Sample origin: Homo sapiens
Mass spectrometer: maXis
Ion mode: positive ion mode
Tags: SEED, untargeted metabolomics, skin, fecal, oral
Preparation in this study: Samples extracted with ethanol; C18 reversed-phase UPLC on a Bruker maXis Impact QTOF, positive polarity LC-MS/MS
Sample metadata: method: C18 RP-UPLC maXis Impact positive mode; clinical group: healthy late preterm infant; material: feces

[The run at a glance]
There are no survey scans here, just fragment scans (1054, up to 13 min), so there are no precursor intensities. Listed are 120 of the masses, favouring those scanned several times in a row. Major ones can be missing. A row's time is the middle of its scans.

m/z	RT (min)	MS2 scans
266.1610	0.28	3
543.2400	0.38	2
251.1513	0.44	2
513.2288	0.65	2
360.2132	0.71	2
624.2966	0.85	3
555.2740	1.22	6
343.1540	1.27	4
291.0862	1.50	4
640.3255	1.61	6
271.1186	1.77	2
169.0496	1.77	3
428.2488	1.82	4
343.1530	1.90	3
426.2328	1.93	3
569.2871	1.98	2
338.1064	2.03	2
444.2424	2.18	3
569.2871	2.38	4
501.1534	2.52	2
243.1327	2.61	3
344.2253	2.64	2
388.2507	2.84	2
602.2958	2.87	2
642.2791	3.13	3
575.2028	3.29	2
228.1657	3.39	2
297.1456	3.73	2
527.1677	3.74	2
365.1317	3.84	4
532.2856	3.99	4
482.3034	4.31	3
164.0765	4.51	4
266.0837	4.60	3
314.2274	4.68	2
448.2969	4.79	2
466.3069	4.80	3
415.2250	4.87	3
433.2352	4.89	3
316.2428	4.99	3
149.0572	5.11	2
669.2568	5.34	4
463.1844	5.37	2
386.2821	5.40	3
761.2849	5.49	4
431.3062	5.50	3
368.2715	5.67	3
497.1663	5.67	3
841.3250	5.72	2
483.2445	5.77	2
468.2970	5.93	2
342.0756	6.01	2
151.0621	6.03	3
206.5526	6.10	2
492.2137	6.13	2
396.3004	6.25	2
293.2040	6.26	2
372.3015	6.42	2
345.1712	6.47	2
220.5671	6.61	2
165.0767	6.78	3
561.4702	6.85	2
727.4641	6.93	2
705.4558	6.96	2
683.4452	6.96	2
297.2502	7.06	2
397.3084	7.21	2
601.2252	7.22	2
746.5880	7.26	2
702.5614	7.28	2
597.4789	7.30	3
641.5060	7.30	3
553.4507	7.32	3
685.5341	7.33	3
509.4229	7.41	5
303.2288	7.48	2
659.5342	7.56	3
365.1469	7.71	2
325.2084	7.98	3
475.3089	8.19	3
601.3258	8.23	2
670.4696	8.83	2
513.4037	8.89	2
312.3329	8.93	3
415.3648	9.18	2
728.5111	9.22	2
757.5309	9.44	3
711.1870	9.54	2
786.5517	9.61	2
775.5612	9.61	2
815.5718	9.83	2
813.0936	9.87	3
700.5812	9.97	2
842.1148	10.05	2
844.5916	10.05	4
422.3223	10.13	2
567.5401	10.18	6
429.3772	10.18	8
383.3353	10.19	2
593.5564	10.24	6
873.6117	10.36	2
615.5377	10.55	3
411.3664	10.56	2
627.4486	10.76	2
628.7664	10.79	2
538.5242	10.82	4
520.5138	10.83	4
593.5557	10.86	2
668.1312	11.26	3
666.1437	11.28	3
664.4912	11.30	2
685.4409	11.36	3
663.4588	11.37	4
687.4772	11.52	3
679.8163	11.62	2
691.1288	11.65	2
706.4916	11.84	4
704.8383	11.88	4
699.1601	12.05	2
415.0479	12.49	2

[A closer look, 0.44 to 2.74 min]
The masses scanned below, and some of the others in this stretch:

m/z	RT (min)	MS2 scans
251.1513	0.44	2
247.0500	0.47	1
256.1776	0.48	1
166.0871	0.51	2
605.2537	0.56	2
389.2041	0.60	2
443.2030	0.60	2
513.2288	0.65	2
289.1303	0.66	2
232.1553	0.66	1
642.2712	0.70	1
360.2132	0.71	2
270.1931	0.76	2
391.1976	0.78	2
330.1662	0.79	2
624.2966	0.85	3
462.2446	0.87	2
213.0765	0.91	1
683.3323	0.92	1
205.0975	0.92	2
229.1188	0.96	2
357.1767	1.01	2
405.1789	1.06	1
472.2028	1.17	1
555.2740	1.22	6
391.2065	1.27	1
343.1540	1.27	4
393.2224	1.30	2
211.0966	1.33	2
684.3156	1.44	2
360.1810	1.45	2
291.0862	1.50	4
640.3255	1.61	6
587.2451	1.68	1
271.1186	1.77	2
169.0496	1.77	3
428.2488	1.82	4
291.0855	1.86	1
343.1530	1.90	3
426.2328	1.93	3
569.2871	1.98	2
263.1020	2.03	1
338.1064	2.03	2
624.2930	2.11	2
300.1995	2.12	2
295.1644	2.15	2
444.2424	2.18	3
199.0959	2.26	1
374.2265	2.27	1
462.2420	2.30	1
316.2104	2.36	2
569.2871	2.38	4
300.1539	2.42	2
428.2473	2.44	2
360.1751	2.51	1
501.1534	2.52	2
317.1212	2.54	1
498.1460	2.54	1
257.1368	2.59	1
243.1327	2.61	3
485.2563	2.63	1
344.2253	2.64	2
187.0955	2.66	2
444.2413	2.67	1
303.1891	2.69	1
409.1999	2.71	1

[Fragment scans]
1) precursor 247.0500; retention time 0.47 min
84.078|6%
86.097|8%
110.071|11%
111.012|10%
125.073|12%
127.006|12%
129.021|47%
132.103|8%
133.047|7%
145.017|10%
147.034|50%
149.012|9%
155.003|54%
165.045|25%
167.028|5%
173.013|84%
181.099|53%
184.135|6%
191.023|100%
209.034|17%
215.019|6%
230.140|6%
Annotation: Probably not a sample metabolite as such: calcium adduct ion, CaC8H15O6+.

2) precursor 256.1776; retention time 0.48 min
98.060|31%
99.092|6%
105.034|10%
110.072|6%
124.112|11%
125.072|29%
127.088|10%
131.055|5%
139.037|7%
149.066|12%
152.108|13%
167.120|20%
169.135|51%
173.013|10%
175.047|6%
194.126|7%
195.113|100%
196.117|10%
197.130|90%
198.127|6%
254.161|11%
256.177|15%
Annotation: Best ion formula, uncertain: C11H22N5O2+. Class: Carboxylic acids and derivatives.
Assigned peaks:
256.177 C11H22N5O2+ precursor
197.130 C10H17N2O2+ loss of CH5N3
195.113 C10H15N2O2+ loss of CH7N3
169.135 C9H17N2O+ loss of C2H5N3O
152.108 C9H14NO+
127.088 C6H11N2O+
125.072 C6H9N2O+
124.112 C8H14N+
110.072 C5H8N3+
105.034 C7H5O+
99.092 C5H11N2+
98.060 C5H8NO+
Candidates for C11H21N5O2 [M+H]+, with the chance of each:
0.16 CC(C)C1NC(=O)C(CCCNC(=N)N)NC1=O (in silico)
0.84 not listed

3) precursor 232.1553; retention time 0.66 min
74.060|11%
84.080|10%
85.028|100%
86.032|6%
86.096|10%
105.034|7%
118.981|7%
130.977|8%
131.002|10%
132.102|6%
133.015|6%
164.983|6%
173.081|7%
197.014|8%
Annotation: Composition C11H22NO4+; not identified further. Class: Fatty Acyls.
Assigned peaks:
173.081 C8H13O4+ loss of C3H9N
132.102 C6H14NO2+
105.034 C7H5O+
86.096 C5H12N+
85.028 C4H5O2+
84.080 C5H10N+
74.060 C3H8NO+

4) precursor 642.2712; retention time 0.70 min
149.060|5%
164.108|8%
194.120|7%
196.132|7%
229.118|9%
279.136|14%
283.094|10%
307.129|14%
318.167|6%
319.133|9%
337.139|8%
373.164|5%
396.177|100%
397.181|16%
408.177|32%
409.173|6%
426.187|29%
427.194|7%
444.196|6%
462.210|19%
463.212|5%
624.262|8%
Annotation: Formula only (level 4): C30H44NO12P, [M+H]+.
Assigned peaks:
624.262 C30H43NO11P+ loss of H2O
408.177 C17H31NO8P+
307.129 C13H24O6P+
229.118 C8H22O5P+
196.132 C11H18NO2+
164.108 C10H14NO+
149.060 C9H9O2+

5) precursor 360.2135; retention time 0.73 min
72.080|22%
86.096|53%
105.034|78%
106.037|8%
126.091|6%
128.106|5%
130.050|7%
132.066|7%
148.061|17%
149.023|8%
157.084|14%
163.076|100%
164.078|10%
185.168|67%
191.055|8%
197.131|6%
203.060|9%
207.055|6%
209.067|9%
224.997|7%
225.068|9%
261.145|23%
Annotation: Likely formula C16H29N3O6 ([M+H]+, ion C16H30N3O6+).
Assigned peaks:
261.145 C11H21N2O5+ loss of C5H9NO
197.131 C15H17+
191.055 C7H11O6+
163.076 C10H11O2+
149.023 C8H5O3+
148.061 C5H10NO4+
132.066 C5H10NO3+
130.050 C5H8NO3+
128.106 C7H14NO+
126.091 C7H12NO+
105.034 C7H5O+
86.096 C5H12N+
72.080 C4H10N+
Candidates for C16H29N3O6 [M+H]+, with the chance of each:
0.12 Val-Leu-Glu, CC(C)CC(NC(=O)C(N)C(C)C)C(=O)NC(CCC(=O)O)C(=O)O
0.88 not listed

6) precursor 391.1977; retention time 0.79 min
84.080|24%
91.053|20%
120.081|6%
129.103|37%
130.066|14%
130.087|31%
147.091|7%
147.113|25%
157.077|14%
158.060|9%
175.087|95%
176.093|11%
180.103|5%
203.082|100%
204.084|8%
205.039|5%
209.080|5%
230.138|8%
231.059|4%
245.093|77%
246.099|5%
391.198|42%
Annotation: Likely formula C19H26N4O5 ([M+H]+, ion C19H27N4O5+).
Assigned peaks:
391.198 C19H27N4O5+ precursor
245.093 C13H13N2O3+
230.138 C11H20NO4+
203.082 C11H11N2O2+
180.103 C10H14NO2+
176.093 C7H14NO4+
175.087 C10H11N2O+
158.060 C10H8NO+
157.077 C10H9N2+
147.113 C6H15N2O2+
147.091 C9H11N2+
130.087 C6H12NO2+
130.066 C9H8N+
129.103 C6H13N2O+
120.081 C8H10N+
91.053 C7H7+
84.080 C5H10N+
Candidates for C19H26N4O5 [M+H]+, with the chance of each:
0.19 NCCCCC(NC(=O)CC1NC(=O)C(Cc2ccccc2)NC1=O)C(=O)O (in silico)
0.81 not listed

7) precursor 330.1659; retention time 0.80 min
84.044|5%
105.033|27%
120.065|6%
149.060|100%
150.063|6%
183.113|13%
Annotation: Best ion formula, uncertain: C14H24N3O6+. This ion alone may not settle the call.
Assigned peaks:
183.113 C9H15N2O2+
149.060 C9H9O2+
120.065 C4H10NO3+
105.033 C7H5O+
84.044 C4H6NO+

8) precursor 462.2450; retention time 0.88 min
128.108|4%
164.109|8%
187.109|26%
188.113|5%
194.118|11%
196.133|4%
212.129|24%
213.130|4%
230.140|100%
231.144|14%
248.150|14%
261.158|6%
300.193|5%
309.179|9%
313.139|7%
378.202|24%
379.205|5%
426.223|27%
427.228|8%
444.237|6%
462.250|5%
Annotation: Likely formula C20H35N3O9 ([M+H]+, ion C20H36N3O9+). Class: Carboxylic acids and derivatives.
Assigned peaks:
444.237 C20H34N3O8+ loss of H2O
426.223 C20H32N3O7+ loss of 2 H2O
378.202 C19H28N3O5+
313.139 C14H21N2O6+
309.179 C16H25N2O4+
300.193 C14H26N3O4+
248.150 C11H22NO5+
230.140 C11H20NO4+
212.129 C11H18NO3+
196.133 C11H18NO2+
194.118 C11H16NO2+
187.109 C8H15N2O3+
164.109 C10H14NO+
128.108 C7H14NO+
Candidates for C20H35N3O9 [M+H]+, with the chance of each:
0.09 CCC(C)C(NCC(=O)C(O)C(O)C(O)CO)C(=O)N1CCCC1C(=O)NC(C)C(=O)O (in silico)
0.09 CC(C)CC(NCC(=O)C(O)C(O)C(O)CO)C(=O)N1CCCC1C(=O)NC(C)C(=O)O (in silico)
0.82 not listed

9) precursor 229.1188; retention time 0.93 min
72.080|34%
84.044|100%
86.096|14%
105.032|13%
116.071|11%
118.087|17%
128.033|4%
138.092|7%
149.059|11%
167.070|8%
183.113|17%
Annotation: Likely formula C10H16N2O4 ([M+H]+, ion C10H17N2O4+). Class: Carboxylic acids and derivatives.
Assigned peaks:
183.113 C9H15N2O2+ loss of CH2O2
167.070 C9H11O3+ loss of CH6N2O
149.059 C9H9O2+
138.092 C8H12NO+ loss of C2H5NO3
128.033 C5H6NO3+
118.087 C5H12NO2+
116.071 C5H10NO2+
105.032 C7H5O+
86.096 C5H12N+
84.044 C4H6NO+
72.080 C4H10N+
Candidates, with the chance of each:
0.08 Pyroglutamylvaline, CC(C)C(NC(=O)C1CCC(=O)N1)C(=O)O as [M+H]+
0.05 H-glu-val-oh, CC(C)C(NC(=O)C(N)CCC(=O)O)C(=O)O as [M+H-H2O]+
0.87 not listed

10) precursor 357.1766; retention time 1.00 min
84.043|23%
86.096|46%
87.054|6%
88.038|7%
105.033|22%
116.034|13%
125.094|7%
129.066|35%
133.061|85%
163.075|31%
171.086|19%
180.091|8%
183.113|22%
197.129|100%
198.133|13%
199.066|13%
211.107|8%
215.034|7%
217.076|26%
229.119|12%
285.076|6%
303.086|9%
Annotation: Likely formula C15H24N4O6 ([M+H]+, ion C15H25N4O6+).
Assigned peaks:
229.119 C10H17N2O4+
211.107 C10H15N2O3+
197.129 C10H17N2O2+
183.113 C9H15N2O2+
171.086 C6H11N4O2+
163.075 C10H11O2+
133.061 C4H9N2O3+
129.066 C5H9N2O2+
116.034 C4H6NO3+
105.033 C7H5O+
87.054 C3H7N2O+
86.096 C5H12N+
Candidates for C15H24N4O6 [M+H]+, with the chance of each:
0.16 CCC(C)C(NC(=O)C1CCC(=O)N1)C(=O)NC(CC(N)=O)C(=O)O (in silico)
0.04 CC(C)CC(NC(=O)C1CCC(=O)N1)C(=O)NC(CC(N)=O)C(=O)O (in silico)
0.80 not listed

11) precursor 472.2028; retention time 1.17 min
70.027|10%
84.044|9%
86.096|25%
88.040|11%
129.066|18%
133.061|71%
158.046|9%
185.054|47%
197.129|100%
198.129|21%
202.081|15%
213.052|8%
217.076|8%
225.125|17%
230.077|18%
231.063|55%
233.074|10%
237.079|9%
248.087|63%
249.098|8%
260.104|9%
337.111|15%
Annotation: Likely formula C19H29N5O9 ([M+H]+, ion C19H30N5O9+).
Assigned peaks:
260.104 C13H14N3O3+
248.087 C8H14N3O6+
237.079 C13H9N4O+
230.077 C8H12N3O5+
213.052 C8H9N2O5+
202.081 C7H12N3O4+
198.129 C14H16N+
197.129 C10H17N2O2+
185.054 C7H9N2O4+
133.061 C4H9N2O3+
129.066 C5H9N2O2+
88.040 C3H6NO2+
86.096 C5H12N+
84.044 C4H6NO+

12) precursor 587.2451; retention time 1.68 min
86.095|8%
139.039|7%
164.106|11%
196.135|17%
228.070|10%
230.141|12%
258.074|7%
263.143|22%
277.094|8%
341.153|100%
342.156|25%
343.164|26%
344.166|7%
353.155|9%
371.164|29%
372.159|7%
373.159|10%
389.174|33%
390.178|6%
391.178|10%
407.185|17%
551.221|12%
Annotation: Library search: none. Formula: undetermined. Mass differences fit 2 H2O to 551.221, C6H12O6 to 407.185, C12H20O10 to 263.143. Fragments with one fitting formula: 86.095 C5H12N+.

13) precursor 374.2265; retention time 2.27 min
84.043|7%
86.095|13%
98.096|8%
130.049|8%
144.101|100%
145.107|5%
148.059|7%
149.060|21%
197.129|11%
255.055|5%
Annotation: Best ion formula, uncertain: C17H32N3O6+.
Assigned peaks:
197.129 C10H17N2O2+
149.060 C9H9O2+
148.059 C5H10NO4+
144.101 C7H14NO2+
130.049 C5H8NO3+
98.096 C6H12N+
86.095 C5H12N+
84.043 C4H6NO+

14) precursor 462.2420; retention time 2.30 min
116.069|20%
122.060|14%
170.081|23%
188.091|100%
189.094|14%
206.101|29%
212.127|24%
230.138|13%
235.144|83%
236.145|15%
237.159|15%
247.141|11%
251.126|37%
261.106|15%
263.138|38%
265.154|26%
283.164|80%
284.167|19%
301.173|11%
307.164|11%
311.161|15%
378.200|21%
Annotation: Likely formula C20H35N3O9 ([M+H]+, ion C20H36N3O9+). This scan alone may not settle the call.
Assigned peaks:
378.200 C19H28N3O5+
311.161 C15H23N2O5+
301.173 C14H25N2O5+
283.164 C14H23N2O4+
265.154 C14H21N2O3+
261.106 C10H17N2O6+
237.159 C13H21N2O2+
235.144 C13H19N2O2+
230.138 C11H20NO4+
212.127 C11H18NO3+
206.101 C8H16NO5+
188.091 C8H14NO4+
170.081 C8H12NO3+
122.060 C7H8NO+
116.069 C5H10NO2+

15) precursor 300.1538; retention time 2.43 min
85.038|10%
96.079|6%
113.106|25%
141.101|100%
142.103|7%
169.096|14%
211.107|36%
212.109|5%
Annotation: Likely formula C13H21N3O5 ([M+H]+, ion C13H22N3O5+). Class: Carboxylic acids and derivatives.
Assigned peaks:
211.107 C10H15N2O3+ loss of C3H7NO2
169.096 C8H13N2O2+
141.101 C7H13N2O+
113.106 C6H13N2+
96.079 C6H10N+
85.038 C3H5N2O+

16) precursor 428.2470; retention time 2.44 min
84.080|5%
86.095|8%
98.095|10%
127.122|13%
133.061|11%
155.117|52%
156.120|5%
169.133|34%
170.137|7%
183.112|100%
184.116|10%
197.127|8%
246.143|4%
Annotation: Likely formula C19H33N5O6 ([M+H]+, ion C19H34N5O6+). Class: Carboxylic acids and derivatives.
Assigned peaks:
246.143 C10H20N3O4+
197.127 C10H17N2O2+
183.112 C9H15N2O2+
169.133 C9H17N2O+
155.117 C8H15N2O+
133.061 C4H9N2O3+
127.122 C7H15N2+
98.095 C6H12N+
86.095 C5H12N+
84.080 C5H10N+

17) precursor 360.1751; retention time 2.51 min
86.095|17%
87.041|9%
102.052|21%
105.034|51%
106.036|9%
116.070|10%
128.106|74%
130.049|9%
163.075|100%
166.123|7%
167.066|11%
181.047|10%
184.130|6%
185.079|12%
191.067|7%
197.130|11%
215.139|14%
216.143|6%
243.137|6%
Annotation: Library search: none. Formula: undetermined. Fragments with one fitting formula: 116.070 C5H10NO2+, 86.095 C5H12N+. Commonly read as 86.095 (leucine or isoleucine immonium), though other structures fit.

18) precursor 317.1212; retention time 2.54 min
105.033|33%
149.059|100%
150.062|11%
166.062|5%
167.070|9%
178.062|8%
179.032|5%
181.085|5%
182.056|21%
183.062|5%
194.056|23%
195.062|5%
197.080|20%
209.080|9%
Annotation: [M+H]+ of C18H18O5; best candidate, uncertain: Diethylene glycol dibenzoate, O=C(OCCOCCOC(=O)c1ccccc1)c1ccccc1. What was isolated is the M+2 isotope of that ion.

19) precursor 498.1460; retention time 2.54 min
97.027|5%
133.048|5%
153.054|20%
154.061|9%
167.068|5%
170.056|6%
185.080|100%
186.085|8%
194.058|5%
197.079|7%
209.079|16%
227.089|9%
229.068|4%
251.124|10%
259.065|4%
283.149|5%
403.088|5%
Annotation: Best ion formula, uncertain: C19H29N3NaO9S+. This ion alone may not settle the call.
Assigned peaks:
259.065 C11H15O5S+

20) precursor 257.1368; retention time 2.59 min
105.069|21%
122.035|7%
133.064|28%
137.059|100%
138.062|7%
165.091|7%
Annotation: [M+H]+ of C13H20O5; best candidate, uncertain: 2-[4-(3-Hydroxypropyl)-2-methoxyphenoxy]-1,3-propanediol, COc1cc(CCCO)ccc1OC(CO)CO.
Assigned peaks:
165.091 C10H13O2+ loss of C3H8O3
137.059 C8H9O2+
133.064 C9H9O+
105.069 C8H9+
Candidates for C13H20O5 [M+H]+, with the chance of each:
0.62 2-[4-(3-Hydroxypropyl)-2-methoxyphenoxy]-1,3-propanediol, COc1cc(CCCO)ccc1OC(CO)CO
0.38 not listed

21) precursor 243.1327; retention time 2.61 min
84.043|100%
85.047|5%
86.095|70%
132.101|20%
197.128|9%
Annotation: Likely formula C11H18N2O4 ([M+H]+, ion C11H19N2O4+). Class: Carboxylic acids and derivatives.
Assigned peaks:
197.128 C10H17N2O2+ loss of CH2O2
132.101 C6H14NO2+
86.095 C5H12N+
84.043 C4H6NO+
Candidates for C11H18N2O4 [M+H]+, with the chance of each:
0.26 Pyroglutamylleucine, CC(C)CC(NC(=O)C1CCC(=O)N1)C(=O)O
0.74 not listed

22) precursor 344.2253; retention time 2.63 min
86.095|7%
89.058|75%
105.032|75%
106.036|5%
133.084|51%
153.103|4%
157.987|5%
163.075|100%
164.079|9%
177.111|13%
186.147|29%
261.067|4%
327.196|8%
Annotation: Composition C14H34NO8+; not identified further. Class: Organooxygen compounds.
Assigned peaks:
186.147 C10H20NO2+
177.111 C8H17O4+
163.075 C10H11O2+
133.084 C6H13O3+
105.032 C7H5O+
89.058 C4H9O2+

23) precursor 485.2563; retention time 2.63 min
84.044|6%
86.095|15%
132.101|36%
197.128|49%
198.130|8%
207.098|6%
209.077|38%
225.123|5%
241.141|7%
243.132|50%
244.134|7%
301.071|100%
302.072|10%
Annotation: Comes out with scan 21, and together they fit one molecule, C11H18N2O4, as [M+H]+ there and [2M+H]+ here. That would make the ion C22H37N4O8+.
Assigned peaks:
225.123 C11H17N2O3+
209.077 C6H13N2O6+
207.098 C7H15N2O5+
197.128 C10H17N2O2+
132.101 C6H14NO2+
86.095 C5H12N+
84.044 C4H6NO+

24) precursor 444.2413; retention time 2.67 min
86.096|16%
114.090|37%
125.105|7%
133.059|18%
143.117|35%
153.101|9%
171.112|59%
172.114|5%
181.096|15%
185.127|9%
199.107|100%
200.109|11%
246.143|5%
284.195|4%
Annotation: Likely formula C19H33N5O7 ([M+H]+, ion C19H34N5O7+).
Assigned peaks:
246.143 C10H20N3O4+
199.107 C9H15N2O3+
181.096 C9H13N2O2+
171.112 C8H15N2O2+
153.101 C8H13N2O+
143.117 C7H15N2O+
114.090 C6H12NO+
86.096 C5H12N+

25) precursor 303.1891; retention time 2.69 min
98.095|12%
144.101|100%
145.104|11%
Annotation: Likely formula C14H26N2O5 ([M+H]+, ion C14H27N2O5+).
Assigned peaks:
144.101 C7H14NO2+
98.095 C6H12N+

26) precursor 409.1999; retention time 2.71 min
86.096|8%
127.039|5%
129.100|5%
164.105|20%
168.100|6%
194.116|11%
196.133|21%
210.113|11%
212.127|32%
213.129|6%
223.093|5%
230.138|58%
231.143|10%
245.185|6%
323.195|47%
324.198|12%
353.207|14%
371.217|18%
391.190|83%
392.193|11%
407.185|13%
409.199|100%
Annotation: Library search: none. Tentative formulas, best first: C17H33N2O7S+ 0.31; C20H29N2O7+ 0.23. Mass differences fit H2O to 391.190. Fragments with one fitting formula: 86.096 C5H12N+.

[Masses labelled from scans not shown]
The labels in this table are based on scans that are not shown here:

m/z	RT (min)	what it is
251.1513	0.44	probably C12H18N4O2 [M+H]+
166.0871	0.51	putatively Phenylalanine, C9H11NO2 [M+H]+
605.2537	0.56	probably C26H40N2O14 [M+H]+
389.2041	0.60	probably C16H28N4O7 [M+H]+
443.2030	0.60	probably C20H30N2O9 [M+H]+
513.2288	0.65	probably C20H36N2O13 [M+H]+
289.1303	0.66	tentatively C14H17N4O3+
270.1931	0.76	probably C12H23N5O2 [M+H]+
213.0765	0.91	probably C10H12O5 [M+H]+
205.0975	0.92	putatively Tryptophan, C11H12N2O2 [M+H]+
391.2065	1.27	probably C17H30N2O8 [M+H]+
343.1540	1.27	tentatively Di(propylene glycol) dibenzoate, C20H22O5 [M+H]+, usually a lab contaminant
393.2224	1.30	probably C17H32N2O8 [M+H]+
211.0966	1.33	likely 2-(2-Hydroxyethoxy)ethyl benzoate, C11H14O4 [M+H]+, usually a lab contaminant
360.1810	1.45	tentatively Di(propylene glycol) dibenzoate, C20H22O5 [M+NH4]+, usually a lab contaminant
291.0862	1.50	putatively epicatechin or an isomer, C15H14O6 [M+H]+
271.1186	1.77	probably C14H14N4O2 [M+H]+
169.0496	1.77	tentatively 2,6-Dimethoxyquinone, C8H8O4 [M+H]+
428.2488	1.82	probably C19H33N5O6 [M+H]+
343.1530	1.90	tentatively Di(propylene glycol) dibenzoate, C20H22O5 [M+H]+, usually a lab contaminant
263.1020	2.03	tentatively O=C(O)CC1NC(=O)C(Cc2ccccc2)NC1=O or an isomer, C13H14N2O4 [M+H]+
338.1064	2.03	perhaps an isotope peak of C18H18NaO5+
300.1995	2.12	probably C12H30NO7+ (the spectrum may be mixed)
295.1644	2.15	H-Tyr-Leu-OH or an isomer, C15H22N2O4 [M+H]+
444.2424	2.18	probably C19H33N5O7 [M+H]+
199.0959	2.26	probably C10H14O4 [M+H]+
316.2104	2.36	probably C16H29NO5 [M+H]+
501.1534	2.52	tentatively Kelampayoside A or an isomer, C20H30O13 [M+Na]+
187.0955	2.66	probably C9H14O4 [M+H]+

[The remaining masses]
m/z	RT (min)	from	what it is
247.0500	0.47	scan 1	probably a calcium adduct ion
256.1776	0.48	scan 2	tentatively C11H22N5O2+
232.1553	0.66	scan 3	C11H22NO4+
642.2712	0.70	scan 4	probably C30H44NO12P [M+H]+
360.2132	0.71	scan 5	probably C16H29N3O6 [M+H]+
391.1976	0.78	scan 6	probably C19H26N4O5 [M+H]+
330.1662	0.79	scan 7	tentatively C14H24N3O6+
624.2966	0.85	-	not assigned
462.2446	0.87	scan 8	probably C20H35N3O9 [M+H]+
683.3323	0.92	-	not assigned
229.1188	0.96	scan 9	probably C10H16N2O4 [M+H]+
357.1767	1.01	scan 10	probably C15H24N4O6 [M+H]+
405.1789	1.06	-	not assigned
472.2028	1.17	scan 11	probably C19H29N5O9 [M+H]+
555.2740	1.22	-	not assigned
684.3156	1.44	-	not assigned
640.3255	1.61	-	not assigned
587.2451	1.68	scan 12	not assigned
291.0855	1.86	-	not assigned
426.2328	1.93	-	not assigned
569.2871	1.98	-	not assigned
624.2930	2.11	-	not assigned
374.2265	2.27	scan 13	tentatively C17H32N3O6+
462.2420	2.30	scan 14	probably C20H35N3O9 [M+H]+
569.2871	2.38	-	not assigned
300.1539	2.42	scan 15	probably C13H21N3O5 [M+H]+
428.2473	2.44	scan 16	probably C19H33N5O6 [M+H]+
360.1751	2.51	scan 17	not assigned
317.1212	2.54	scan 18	perhaps an isotope peak of C18H19O5+
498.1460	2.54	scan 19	tentatively C19H29N3NaO9S+
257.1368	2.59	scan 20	tentatively 2-[4-(3-Hydroxypropyl)-2-methoxyphenoxy]-1,3-propanediol, C13H20O5 [M+H]+
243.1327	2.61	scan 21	probably C11H18N2O4 [M+H]+
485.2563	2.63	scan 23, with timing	probably [2M+H]+ of the molecule that gives 243.1327 (C11H18N2O4)
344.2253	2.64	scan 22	C14H34NO8+
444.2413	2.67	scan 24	probably C19H33N5O7 [M+H]+
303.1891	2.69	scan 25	probably C14H26N2O5 [M+H]+
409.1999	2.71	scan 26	not assigned

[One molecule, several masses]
- At 2.61 min, 2 masses probably come from one molecule, C11H18N2O4: 243.1327 [M+H]+ and 485.2563 [2M+H]+.